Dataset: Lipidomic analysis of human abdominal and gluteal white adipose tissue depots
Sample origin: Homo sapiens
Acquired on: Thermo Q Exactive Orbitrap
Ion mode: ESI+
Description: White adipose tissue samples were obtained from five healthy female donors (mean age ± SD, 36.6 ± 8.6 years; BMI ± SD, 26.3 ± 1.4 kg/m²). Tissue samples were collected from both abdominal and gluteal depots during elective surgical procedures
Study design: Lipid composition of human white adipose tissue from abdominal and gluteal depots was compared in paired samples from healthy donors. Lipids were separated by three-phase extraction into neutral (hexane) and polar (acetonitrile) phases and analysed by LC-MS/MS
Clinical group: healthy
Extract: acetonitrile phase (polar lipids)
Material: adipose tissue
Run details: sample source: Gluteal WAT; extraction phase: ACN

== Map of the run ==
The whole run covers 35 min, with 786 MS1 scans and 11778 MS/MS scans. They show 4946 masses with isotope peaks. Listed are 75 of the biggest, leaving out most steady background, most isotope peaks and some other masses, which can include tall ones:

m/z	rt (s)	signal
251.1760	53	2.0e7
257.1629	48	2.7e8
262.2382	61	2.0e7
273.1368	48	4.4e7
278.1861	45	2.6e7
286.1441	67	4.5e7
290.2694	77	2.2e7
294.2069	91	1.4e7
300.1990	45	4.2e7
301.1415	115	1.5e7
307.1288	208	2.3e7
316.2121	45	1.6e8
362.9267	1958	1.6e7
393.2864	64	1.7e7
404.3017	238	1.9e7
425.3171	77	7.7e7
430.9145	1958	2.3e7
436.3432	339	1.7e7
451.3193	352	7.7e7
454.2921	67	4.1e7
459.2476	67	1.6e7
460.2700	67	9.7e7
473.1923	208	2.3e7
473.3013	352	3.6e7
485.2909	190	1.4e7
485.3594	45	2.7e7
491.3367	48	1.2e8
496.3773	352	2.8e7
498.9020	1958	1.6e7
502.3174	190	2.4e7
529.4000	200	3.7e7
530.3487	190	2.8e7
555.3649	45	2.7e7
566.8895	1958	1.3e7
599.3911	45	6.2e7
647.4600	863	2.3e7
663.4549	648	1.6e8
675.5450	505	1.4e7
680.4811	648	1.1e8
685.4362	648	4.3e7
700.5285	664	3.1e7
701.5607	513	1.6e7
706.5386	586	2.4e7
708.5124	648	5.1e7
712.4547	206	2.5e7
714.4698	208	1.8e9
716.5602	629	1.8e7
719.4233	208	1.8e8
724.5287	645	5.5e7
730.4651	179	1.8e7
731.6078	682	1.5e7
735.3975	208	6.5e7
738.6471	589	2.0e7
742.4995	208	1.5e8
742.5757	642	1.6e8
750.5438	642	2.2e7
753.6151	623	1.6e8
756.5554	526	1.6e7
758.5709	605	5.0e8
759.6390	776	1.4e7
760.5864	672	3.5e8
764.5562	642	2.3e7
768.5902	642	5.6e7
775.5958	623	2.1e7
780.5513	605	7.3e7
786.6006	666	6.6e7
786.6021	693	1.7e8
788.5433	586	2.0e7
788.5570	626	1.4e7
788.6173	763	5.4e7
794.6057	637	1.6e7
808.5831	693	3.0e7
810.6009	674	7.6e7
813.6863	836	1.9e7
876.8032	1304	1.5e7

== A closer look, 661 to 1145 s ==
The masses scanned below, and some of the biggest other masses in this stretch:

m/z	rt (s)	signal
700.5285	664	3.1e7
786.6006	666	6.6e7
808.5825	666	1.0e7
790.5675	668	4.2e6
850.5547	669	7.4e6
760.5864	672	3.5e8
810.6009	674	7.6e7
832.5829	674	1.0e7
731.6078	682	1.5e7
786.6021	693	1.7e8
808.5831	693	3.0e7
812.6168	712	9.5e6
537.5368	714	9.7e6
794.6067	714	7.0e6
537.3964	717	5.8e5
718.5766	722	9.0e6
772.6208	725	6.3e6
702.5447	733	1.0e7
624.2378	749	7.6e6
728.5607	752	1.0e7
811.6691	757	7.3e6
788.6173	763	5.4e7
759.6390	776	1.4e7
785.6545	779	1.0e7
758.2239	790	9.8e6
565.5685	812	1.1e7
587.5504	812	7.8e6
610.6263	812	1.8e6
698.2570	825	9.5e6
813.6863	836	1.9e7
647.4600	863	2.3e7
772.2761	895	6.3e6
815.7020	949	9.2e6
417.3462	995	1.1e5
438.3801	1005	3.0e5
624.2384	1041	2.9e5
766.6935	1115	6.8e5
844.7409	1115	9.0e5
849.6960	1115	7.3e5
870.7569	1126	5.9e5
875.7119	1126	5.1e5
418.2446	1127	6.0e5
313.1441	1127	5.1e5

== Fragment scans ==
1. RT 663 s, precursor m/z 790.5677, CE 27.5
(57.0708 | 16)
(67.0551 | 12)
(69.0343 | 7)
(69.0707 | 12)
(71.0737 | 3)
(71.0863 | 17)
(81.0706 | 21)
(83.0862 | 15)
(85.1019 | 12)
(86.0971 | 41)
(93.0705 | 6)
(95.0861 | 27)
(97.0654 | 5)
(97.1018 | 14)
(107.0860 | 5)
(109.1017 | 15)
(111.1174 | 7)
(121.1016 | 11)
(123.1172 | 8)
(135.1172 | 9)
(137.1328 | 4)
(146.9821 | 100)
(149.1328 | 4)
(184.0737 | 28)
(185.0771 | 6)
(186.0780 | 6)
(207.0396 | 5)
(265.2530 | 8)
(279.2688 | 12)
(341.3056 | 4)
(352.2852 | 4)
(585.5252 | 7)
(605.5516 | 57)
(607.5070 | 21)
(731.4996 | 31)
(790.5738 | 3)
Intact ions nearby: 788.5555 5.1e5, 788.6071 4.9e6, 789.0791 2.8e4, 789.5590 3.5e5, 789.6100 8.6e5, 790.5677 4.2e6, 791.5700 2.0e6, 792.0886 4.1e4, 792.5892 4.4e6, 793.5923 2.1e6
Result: Fragments with one fitting formula: 135.1172 C10H15+, 123.1172 C9H15+, 121.1016 C9H13+, 111.1174 C8H15+, 109.1017 C8H13+, 97.1018 C7H13+, 97.0654 C6H9O+, 95.0861 C7H11+, 93.0705 C7H9+, 86.0971 C5H12N+, 85.1019 C6H13+, 83.0862 C6H11+, 81.0706 C6H9+.

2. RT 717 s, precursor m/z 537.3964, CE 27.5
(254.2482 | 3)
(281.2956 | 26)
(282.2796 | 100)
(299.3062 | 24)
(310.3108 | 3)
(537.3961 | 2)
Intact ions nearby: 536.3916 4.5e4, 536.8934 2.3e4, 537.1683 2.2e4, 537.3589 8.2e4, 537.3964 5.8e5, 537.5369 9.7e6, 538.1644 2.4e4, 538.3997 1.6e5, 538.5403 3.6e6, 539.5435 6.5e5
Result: Formula candidates: C26H58N4O3PS+ 0.29. The spectrum may be mixed.

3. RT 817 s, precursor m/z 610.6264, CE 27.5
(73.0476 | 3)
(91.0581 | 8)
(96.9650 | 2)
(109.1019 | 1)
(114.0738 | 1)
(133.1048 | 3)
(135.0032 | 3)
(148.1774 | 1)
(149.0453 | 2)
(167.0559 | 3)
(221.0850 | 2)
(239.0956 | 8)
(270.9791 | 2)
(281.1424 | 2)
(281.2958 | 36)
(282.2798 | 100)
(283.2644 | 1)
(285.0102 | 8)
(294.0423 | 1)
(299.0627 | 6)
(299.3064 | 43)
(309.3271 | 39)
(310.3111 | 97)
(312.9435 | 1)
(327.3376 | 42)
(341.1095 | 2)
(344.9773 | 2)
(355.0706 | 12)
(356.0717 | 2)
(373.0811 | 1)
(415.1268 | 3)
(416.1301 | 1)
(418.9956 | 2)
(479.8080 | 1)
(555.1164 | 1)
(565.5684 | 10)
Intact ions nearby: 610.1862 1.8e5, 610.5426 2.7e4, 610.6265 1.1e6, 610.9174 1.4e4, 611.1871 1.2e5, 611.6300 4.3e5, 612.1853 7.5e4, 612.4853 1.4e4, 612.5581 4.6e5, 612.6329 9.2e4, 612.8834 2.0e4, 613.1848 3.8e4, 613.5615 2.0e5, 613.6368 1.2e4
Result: Precursor loses C2H7N to 565.5684. Formula candidates: C38H80N3O2+ 0.52. Under C38H80N3O2+: assigned ions: 565.5684 C36H73N2O2+, 327.3376 C20H43N2O+, 310.3111 C20H40NO+, 309.3271 C20H41N2+, 299.3064 C18H39N2O+, 282.2798 C18H36NO+, 281.2958 C18H37N2+.

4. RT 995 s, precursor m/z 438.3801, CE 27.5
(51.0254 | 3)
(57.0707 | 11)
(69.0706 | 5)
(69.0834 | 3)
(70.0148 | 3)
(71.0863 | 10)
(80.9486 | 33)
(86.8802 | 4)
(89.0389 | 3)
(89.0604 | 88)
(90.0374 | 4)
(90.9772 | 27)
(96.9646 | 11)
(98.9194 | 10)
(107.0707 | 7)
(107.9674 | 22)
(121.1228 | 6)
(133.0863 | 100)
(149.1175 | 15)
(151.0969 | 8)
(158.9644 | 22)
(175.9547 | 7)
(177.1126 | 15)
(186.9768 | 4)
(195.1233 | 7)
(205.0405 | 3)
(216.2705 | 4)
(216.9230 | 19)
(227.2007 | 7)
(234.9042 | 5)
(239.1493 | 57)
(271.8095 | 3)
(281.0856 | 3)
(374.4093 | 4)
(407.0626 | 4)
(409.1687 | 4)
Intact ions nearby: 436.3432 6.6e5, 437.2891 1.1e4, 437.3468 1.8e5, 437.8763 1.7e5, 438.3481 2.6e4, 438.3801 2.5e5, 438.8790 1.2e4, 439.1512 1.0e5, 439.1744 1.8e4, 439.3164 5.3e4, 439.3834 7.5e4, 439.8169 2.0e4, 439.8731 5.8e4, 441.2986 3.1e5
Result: Likely formula C23H48O6 ([M+NH4]+, ion C23H52NO6+). Estimated probability 0.89. Likely class: Organooxygen compounds.
Peak formulas, by exact mass:
- 57.0707: C4H9+
- 69.0706: C5H9+
- 71.0863: C5H11+
- 107.0707: C4H11O3+
- 149.1175: C7H17O3+
- 151.0969: C6H15O4+
- 195.1233: C8H19O5+
- 227.2007: C14H27O2+
- 239.1493: C10H23O6+ (loss of C13H29N)

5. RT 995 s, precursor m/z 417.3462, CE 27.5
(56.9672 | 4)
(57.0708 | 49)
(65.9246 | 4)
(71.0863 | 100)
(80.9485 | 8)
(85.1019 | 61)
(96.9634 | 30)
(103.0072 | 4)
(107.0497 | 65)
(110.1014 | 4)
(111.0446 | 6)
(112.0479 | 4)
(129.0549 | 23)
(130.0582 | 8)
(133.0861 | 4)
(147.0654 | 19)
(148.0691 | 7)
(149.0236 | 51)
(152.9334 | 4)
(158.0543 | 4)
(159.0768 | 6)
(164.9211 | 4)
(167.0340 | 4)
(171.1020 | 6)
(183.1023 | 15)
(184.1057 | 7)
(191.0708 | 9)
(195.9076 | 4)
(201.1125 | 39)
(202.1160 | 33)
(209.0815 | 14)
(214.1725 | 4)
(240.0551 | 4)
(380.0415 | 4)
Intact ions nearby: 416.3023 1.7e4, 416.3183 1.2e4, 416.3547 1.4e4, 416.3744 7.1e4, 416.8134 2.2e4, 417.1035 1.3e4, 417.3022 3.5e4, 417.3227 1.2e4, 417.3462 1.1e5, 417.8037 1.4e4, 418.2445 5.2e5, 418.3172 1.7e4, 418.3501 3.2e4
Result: Ion formula probably C24H46N2NaO2+. This ion alone may not settle the call. Estimated probability 0.76.
Peak formulas, by exact mass:
- 57.0708: C4H9+
- 71.0863: C5H11+
- 85.1019: C6H13+
- 107.0497: C7H7O+
- 111.0446: C6H7O2+

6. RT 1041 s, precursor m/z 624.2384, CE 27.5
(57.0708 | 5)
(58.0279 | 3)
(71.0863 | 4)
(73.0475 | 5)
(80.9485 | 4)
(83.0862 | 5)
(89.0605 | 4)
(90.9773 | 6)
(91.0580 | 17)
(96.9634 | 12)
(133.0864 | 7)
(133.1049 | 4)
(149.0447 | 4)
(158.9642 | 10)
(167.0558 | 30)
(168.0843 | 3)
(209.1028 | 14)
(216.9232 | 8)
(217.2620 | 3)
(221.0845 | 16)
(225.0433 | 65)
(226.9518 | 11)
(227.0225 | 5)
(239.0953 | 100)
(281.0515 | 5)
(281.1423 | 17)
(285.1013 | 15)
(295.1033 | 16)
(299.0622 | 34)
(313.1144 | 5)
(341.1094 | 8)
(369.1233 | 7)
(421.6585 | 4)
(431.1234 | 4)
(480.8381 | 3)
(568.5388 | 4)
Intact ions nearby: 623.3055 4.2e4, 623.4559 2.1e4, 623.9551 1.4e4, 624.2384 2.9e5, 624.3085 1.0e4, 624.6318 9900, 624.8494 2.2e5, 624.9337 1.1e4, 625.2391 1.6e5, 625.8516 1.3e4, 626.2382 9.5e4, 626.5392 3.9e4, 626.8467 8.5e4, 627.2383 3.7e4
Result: Reads as siloxane background ion. Estimated probability 0.95.

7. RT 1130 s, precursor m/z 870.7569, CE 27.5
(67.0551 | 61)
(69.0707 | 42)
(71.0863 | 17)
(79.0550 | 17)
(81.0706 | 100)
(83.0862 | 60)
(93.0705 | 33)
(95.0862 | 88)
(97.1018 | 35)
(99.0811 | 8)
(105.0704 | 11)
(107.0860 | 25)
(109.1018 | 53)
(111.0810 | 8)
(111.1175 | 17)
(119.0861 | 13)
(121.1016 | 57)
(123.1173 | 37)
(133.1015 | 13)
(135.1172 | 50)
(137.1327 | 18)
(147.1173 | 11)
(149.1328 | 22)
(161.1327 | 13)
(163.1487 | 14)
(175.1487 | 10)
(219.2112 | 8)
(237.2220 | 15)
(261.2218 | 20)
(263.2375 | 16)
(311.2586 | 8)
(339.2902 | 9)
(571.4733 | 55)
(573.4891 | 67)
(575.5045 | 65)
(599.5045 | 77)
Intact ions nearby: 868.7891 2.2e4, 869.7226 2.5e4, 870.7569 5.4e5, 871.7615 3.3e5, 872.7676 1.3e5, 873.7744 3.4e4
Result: triacylglycerol; TG 52:5; C55H96O6; [M+NH4]+.
Peak formulas, by exact mass:
- 67.0551: C5H7+
- 69.0707: C5H9+
- 71.0863: C5H11+
- 79.0550: C6H7+
- 81.0706: C6H9+
- 83.0862: C6H11+
- 93.0705: C7H9+
- 95.0862: C7H11+
- 97.1018: C7H13+
- 99.0811: C6H11O+
- 105.0704: C8H9+
- 107.0860: C8H11+
- 109.1018: C8H13+
- 111.0810: C7H11O+
- 111.1175: C8H15+
- 119.0861: C9H11+
- 121.1016: C9H13+
- 123.1173: C9H15+
- 133.1015: C10H13+
- 135.1172: C10H15+
- 137.1327: C10H17+
- 147.1173: C11H15+
- 149.1328: C11H17+
- 161.1327: C12H17+
- 163.1487: C12H19+
- 175.1487: C13H19+
- 219.2112: C16H27+
- 237.2220: C16H29O+
- 261.2218: C18H29O+
- 263.2375: C18H31O+
- 311.2586: C19H35O3+
- 339.2902: C21H39O3+
- 571.4733: C37H63O4+
- 573.4891: C37H65O4+
- 575.5045: C37H67O4+
- 599.5045: C39H67O4+

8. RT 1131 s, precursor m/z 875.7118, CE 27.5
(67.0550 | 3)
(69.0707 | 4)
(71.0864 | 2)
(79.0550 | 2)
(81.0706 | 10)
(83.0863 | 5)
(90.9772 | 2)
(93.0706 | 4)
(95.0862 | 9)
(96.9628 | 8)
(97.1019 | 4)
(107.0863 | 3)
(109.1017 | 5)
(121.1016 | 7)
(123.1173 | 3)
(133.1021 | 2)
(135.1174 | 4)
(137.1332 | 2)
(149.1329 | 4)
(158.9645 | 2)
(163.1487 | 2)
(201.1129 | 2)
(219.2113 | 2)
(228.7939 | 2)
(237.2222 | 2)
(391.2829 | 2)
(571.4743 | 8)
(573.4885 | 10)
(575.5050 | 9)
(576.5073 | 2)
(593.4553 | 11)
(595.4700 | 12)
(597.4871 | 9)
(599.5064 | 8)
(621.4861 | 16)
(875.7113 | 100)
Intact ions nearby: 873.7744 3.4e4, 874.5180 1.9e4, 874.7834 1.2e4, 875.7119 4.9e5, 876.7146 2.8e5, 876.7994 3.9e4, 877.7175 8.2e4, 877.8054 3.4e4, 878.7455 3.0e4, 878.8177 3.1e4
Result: Appears at about the same time as scan 7, and the two masses fit one molecule, C55H96O6, as [M+NH4]+ there and [M+Na]+ here. The ion is then C55H96NaO6+.
Peak formulas, by exact mass:
- 67.0550: C5H7+
- 69.0707: C5H9+
- 71.0864: C5H11+
- 79.0550: C6H7+
- 81.0706: C6H9+
- 83.0863: C6H11+
- 93.0706: C7H9+
- 95.0862: C7H11+
- 97.1019: C7H13+
- 107.0863: C8H11+
- 109.1017: C8H13+
- 121.1016: C9H13+
- 123.1173: C9H15+
- 133.1021: C10H13+
- 135.1174: C10H15+
- 137.1332: C10H17+
- 149.1329: C11H17+
- 163.1487: C12H19+
- 201.1129: C10H17O4+
- 219.2113: C16H27+
- 237.2222: C16H29O+
- 391.2829: C22H40NaO4+
- 571.4743: C37H63O4+
- 575.5050: C37H67O4+
- 593.4553: C37H62NaO4+
- 595.4700: C37H64NaO4+
- 597.4871: C37H66NaO4+
- 599.5064: C39H67O4+
- 621.4861: C39H66NaO4+
- 875.7113: precursor

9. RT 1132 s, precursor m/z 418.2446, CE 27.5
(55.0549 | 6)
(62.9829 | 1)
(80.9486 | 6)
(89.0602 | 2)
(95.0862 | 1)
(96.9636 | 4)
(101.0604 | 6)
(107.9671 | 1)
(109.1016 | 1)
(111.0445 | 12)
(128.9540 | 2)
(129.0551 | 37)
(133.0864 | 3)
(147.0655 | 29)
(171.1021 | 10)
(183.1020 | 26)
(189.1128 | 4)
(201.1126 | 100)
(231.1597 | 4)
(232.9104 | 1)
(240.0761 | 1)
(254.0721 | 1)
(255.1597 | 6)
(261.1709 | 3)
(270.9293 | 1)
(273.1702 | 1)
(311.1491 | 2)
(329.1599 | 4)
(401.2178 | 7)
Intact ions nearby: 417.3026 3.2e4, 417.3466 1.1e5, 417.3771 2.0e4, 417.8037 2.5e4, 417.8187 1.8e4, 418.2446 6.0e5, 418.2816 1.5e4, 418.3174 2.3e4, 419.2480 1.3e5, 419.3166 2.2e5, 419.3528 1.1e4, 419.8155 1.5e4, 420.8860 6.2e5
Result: Ion formula C20H36NO8+; adduct and structure open. Estimated probability 1.00.
Peak formulas, by exact mass:
- 55.0549: C4H7+
- 101.0604: C5H9O2+
- 111.0445: C6H7O2+
- 129.0551: C6H9O3+
- 147.0655: C6H11O4+
- 171.1021: C9H15O3+
- 183.1020: C10H15O3+
- 189.1128: C9H17O4+
- 201.1126: C10H17O4+
- 231.1597: C12H23O4+ (loss of C8H13NO4)
- 255.1597: C14H23O4+ (loss of C6H13NO4)
- 401.2178: C20H33O8+ (loss of NH3)

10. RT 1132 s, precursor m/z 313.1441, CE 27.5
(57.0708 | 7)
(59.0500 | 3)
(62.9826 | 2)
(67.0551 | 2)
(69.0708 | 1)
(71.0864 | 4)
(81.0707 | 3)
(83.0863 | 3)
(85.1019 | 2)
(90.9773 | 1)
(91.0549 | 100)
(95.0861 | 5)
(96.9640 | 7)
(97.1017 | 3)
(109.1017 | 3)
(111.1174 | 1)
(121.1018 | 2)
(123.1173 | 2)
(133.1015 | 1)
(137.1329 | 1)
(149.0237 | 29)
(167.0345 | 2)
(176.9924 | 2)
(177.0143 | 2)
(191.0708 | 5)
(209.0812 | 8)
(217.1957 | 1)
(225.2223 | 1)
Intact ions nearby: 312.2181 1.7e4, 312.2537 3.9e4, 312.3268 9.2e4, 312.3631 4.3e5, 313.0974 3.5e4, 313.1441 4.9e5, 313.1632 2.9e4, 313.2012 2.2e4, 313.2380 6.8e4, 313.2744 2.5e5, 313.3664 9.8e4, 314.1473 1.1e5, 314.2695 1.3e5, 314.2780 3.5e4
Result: [M+H]+ of C19H20O4: Benzyl butyl phthalate, CCCCOC(=O)c1ccccc1C(=O)OCc1ccccc1, or an isomer much like it. Estimated probability 0.90. Likely class: Benzene and substituted derivatives.
Peak formulas, by exact mass:
- 57.0708: C4H9+
- 71.0864: C5H11+
- 91.0549: C7H7+
- 95.0861: C7H11+
- 149.0237: C8H5O3+ (loss of C11H16O)
- 191.0708: C11H11O3+ (loss of C8H10O)
- 209.0812: C11H13O4+ (loss of C8H8)

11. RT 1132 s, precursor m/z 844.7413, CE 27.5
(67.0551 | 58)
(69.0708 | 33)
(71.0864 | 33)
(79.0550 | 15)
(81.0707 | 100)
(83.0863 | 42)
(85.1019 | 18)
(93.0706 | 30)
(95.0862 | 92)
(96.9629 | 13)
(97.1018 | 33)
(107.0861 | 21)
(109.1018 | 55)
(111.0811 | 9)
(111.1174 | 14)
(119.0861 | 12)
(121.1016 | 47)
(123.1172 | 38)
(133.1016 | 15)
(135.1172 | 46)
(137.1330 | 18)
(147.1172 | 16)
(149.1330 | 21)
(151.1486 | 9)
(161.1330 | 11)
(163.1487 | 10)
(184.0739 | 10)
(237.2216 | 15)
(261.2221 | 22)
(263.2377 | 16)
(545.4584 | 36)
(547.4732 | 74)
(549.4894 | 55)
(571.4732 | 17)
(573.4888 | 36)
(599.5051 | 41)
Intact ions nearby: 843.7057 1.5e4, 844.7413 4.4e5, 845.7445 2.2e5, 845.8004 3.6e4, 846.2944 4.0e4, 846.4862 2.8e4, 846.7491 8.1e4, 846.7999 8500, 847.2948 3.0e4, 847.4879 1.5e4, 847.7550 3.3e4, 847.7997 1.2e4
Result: Lipid: TG 50:4 (C53H94O6, [M+NH4]+).
Peak formulas, by exact mass:
- 67.0551: C5H7+
- 69.0708: C5H9+
- 71.0864: C5H11+
- 79.0550: C6H7+
- 81.0707: C6H9+
- 83.0863: C6H11+
- 85.1019: C6H13+
- 93.0706: C7H9+
- 95.0862: C7H11+
- 97.1018: C7H13+
- 107.0861: C8H11+
- 109.1018: C8H13+
- 111.0811: C7H11O+
- 111.1174: C8H15+
- 119.0861: C9H11+
- 121.1016: C9H13+
- 123.1172: C9H15+
- 133.1016: C10H13+
- 135.1172: C10H15+
- 137.1330: C10H17+
- 147.1172: C11H15+
- 149.1330: C11H17+
- 151.1486: C11H19+
- 161.1330: C12H17+
- 163.1487: C12H19+
- 237.2216: C16H29O+
- 261.2221: C18H29O+
- 263.2377: C18H31O+
- 545.4584: C35H61O4+
- 547.4732: C35H63O4+
- 549.4894: C35H65O4+
- 571.4732: C37H63O4+
- 573.4888: C37H65O4+
- 599.5051: C39H67O4+

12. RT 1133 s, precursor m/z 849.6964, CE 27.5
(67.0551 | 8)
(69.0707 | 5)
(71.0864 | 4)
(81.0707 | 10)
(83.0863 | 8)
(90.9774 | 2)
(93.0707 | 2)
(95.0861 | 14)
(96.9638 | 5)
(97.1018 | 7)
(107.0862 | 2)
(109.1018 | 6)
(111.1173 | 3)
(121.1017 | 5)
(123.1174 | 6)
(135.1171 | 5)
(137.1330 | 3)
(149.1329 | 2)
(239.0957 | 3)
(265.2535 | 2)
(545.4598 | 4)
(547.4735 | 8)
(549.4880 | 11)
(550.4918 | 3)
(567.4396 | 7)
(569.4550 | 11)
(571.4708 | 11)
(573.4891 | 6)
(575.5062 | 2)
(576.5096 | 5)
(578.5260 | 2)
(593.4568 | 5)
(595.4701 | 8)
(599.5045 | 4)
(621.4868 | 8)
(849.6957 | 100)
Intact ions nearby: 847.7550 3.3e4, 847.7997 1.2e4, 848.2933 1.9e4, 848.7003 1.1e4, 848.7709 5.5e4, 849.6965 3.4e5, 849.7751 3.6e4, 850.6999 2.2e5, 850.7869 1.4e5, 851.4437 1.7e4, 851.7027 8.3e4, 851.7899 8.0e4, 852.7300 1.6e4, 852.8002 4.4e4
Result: Elutes with scan 11, and the two masses fit one molecule, C53H94O6, as [M+NH4]+ there and [M+Na]+ here. The ion is then C53H94NaO6+.
Peak formulas, by exact mass:
- 67.0551: C5H7+
- 69.0707: C5H9+
- 71.0864: C5H11+
- 81.0707: C6H9+
- 83.0863: C6H11+
- 93.0707: C7H9+
- 95.0861: C7H11+
- 97.1018: C7H13+
- 107.0862: C8H11+
- 109.1018: C8H13+
- 111.1173: C8H15+
- 121.1017: C9H13+
- 123.1174: C9H15+
- 135.1171: C10H15+
- 137.1330: C10H17+
- 149.1329: C11H17+
- 265.2535: C18H33O+
- 545.4598: C35H61O4+
- 547.4735: C35H63O4+
- 567.4396: C35H60NaO4+
- 569.4550: C35H62NaO4+
- 571.4708: C35H64NaO4+
- 573.4891: C37H65O4+
- 575.5062: C37H67O4+
- 593.4568: C37H62NaO4+
- 595.4701: C37H64NaO4+
- 621.4868: C39H66NaO4+
- 849.6957: precursor

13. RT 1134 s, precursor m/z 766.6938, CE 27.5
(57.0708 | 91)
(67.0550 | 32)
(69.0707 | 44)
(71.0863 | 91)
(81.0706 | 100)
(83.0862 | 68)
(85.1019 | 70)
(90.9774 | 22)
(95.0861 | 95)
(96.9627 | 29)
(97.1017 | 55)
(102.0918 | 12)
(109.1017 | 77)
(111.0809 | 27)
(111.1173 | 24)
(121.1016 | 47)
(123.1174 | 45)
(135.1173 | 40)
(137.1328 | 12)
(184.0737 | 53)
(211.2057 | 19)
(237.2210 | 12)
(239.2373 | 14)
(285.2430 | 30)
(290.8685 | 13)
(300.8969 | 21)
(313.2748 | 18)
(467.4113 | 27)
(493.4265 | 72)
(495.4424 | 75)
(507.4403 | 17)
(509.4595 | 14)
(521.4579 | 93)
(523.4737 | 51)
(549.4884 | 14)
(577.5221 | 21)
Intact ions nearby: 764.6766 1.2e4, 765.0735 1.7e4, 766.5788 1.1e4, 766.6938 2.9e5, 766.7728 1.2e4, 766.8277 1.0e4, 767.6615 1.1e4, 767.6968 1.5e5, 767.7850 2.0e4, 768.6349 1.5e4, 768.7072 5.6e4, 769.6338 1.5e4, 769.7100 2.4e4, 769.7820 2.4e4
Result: The ion is best explained as C47H92NO6+.
Peak formulas, by exact mass:
- 57.0708: C4H9+
- 67.0550: C5H7+
- 69.0707: C5H9+
- 71.0863: C5H11+
- 81.0706: C6H9+
- 83.0862: C6H11+
- 85.1019: C6H13+
- 95.0861: C7H11+
- 97.1017: C7H13+
- 102.0918: C5H12NO+
- 109.1017: C8H13+
- 111.0809: C7H11O+
- 111.1173: C8H15+
- 121.1016: C9H13+
- 123.1174: C9H15+
- 135.1173: C10H15+
- 137.1328: C10H17+
- 211.2057: C14H27O+
- 237.2210: C16H29O+
- 239.2373: C16H31O+
- 285.2430: C17H33O3+
- 313.2748: C19H37O3+
- 467.4113: C29H55O4+
- 493.4265: C31H57O4+
- 495.4424: C31H59O4+
- 509.4595: C32H61O4+
- 521.4579: C33H61O4+
- 523.4737: C33H63O4+
- 549.4884: C35H65O4+
- 577.5221: C37H69O4+ (loss of C10H23NO2)

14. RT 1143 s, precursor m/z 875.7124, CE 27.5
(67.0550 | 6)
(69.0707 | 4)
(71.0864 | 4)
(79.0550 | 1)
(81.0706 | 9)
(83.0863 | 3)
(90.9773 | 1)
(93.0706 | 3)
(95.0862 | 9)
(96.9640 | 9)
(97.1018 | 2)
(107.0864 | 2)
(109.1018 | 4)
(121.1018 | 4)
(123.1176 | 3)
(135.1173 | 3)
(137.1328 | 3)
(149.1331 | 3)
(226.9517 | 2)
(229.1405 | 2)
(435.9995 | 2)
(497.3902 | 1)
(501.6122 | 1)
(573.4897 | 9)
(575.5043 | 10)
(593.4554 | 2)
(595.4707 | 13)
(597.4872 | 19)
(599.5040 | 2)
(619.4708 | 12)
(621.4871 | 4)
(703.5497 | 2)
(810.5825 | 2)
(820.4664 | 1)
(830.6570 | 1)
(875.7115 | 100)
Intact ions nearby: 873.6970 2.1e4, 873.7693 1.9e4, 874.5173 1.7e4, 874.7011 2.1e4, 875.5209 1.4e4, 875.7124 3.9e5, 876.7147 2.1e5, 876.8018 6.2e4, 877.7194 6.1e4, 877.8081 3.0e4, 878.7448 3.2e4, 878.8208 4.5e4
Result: This mass peaks at the same time as that of scan 7, and together they fit one molecule, C55H96O6, as [M+NH4]+ there and [M+Na]+ here. So this ion is probably C55H96NaO6+.
Peak formulas, by exact mass:
- 67.0550: C5H7+
- 69.0707: C5H9+
- 71.0864: C5H11+
- 79.0550: C6H7+
- 81.0706: C6H9+
- 83.0863: C6H11+
- 93.0706: C7H9+
- 95.0862: C7H11+
- 97.1018: C7H13+
- 107.0864: C8H11+
- 109.1018: C8H13+
- 121.1018: C9H13+
- 123.1176: C9H15+
- 135.1173: C10H15+
- 137.1328: C10H17+
- 149.1331: C11H17+
- 573.4897: C37H65O4+
- 593.4554: C37H62NaO4+
- 595.4707: C37H64NaO4+
- 597.4872: C37H66NaO4+
- 619.4708: C39H64NaO4+
- 621.4871: C39H66NaO4+
- 875.7115: precursor

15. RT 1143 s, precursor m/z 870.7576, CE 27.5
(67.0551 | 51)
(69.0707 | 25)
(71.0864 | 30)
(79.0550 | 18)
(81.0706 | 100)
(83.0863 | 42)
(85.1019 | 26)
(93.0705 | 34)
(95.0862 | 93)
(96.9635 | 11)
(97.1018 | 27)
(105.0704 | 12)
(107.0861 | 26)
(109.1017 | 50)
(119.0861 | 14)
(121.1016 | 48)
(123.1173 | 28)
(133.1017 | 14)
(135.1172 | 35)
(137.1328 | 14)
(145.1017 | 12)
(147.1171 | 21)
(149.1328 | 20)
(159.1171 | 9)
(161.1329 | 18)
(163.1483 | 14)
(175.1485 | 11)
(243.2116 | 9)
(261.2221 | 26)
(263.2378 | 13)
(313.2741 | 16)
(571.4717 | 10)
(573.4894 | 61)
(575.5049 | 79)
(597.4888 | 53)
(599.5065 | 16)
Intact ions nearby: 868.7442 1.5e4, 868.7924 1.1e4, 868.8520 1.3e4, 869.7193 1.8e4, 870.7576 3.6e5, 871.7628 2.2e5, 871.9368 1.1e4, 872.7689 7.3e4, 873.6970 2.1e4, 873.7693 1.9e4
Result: [M+NH4]+ of TG 52:5, C55H96O6 (rule-based lipid annotation).
Peak formulas, by exact mass:
- 67.0551: C5H7+
- 69.0707: C5H9+
- 71.0864: C5H11+
- 79.0550: C6H7+
- 81.0706: C6H9+
- 83.0863: C6H11+
- 85.1019: C6H13+
- 93.0705: C7H9+
- 95.0862: C7H11+
- 97.1018: C7H13+
- 105.0704: C8H9+
- 107.0861: C8H11+
- 109.1017: C8H13+
- 119.0861: C9H11+
- 121.1016: C9H13+
- 123.1173: C9H15+
- 133.1017: C10H13+
- 135.1172: C10H15+
- 137.1328: C10H17+
- 145.1017: C11H13+
- 147.1171: C11H15+
- 149.1328: C11H17+
- 159.1171: C12H15+
- 161.1329: C12H17+
- 163.1483: C12H19+
- 175.1485: C13H19+
- 243.2116: C18H27+
- 261.2221: C18H29O+
- 263.2378: C18H31O+
- 313.2741: C19H37O3+
- 573.4894: C37H65O4+
- 575.5049: C37H67O4+
- 597.4888: C39H65O4+
- 599.5065: C39H67O4+

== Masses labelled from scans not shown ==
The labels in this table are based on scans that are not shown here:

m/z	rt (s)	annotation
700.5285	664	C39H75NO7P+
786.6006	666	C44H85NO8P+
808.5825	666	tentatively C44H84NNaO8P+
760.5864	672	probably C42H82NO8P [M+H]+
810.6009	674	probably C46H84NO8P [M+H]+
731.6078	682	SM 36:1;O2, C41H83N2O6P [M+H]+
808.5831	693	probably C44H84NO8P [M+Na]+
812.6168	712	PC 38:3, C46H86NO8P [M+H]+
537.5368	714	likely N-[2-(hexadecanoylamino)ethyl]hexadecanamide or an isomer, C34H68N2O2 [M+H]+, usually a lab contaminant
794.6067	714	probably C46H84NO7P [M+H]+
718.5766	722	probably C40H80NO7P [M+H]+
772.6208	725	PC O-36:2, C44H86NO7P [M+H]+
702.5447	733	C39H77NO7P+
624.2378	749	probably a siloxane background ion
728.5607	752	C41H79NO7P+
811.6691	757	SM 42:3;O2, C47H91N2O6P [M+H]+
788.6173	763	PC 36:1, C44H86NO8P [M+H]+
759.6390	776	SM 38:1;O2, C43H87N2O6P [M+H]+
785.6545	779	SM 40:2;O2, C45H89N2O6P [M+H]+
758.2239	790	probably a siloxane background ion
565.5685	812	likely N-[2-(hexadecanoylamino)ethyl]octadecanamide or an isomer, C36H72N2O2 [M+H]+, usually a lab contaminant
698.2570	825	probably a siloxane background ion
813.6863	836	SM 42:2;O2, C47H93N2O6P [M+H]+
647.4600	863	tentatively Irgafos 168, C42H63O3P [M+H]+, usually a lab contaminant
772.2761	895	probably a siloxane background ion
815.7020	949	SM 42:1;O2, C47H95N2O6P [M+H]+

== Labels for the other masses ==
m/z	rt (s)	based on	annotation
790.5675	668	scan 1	unlabelled
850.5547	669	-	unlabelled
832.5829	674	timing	probably [M+Na]+ of the molecule that gives 810.6009 (C46H84NO8P)
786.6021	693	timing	probably [M+H]+ of the molecule that gives 808.5831 (C44H84NO8P)
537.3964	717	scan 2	unlabelled
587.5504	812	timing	probably [M+Na]+ of the molecule that gives 565.5685 (likely N-[2-(hexadecanoylamino)ethyl]octadecanamide or an isomer), usually a lab contaminant
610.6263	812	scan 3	unlabelled
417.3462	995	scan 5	tentatively C24H46N2NaO2+
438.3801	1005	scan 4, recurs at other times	probably C23H48O6 [M+NH4]+ (perhaps background, or a peak's tail)
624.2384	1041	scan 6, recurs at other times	probably a siloxane background ion (perhaps background, or a peak's tail)
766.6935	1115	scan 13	C47H92NO6+
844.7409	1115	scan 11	TG 50:4, C53H94O6 [M+NH4]+
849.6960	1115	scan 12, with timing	probably [M+Na]+ of the molecule that gives 844.7409 (TG 50:4)
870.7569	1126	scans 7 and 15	TG 52:5, C55H96O6 [M+NH4]+
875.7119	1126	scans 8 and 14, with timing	probably [M+Na]+ of the molecule that gives 870.7569 (TG 52:5)
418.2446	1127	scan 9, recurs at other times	C20H36NO8+ (perhaps background, or a peak's tail)
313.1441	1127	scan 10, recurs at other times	Benzyl butyl phthalate or an isomer, C19H20O4 [M+H]+, usually a lab contaminant (perhaps background, or a peak's tail)

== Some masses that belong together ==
- At 674 s, 2 masses probably come from one molecule, C46H84NO8P: 810.6009 [M+H]+ and 832.5829 [M+Na]+.
- At 693 s, 2 masses probably come from one molecule, C44H84NO8P: 808.5831 [M+Na]+ and 786.6021 [M+H]+.
- At 812 s, 2 masses probably come from one molecule, likely N-[2-(hexadecanoylamino)ethyl]octadecanamide or an isomer (C36H72N2O2), usually a lab contaminant: 565.5685 [M+H]+ and 587.5504 [M+Na]+.
- At 1115 s, 2 masses probably come from one molecule, TG 50:4 (C53H94O6): 844.7409 [M+NH4]+ and 849.6960 [M+Na]+.
- At 1126 s, 2 masses probably come from one molecule, TG 52:5 (C55H96O6): 870.7569 [M+NH4]+ and 875.7119 [M+Na]+.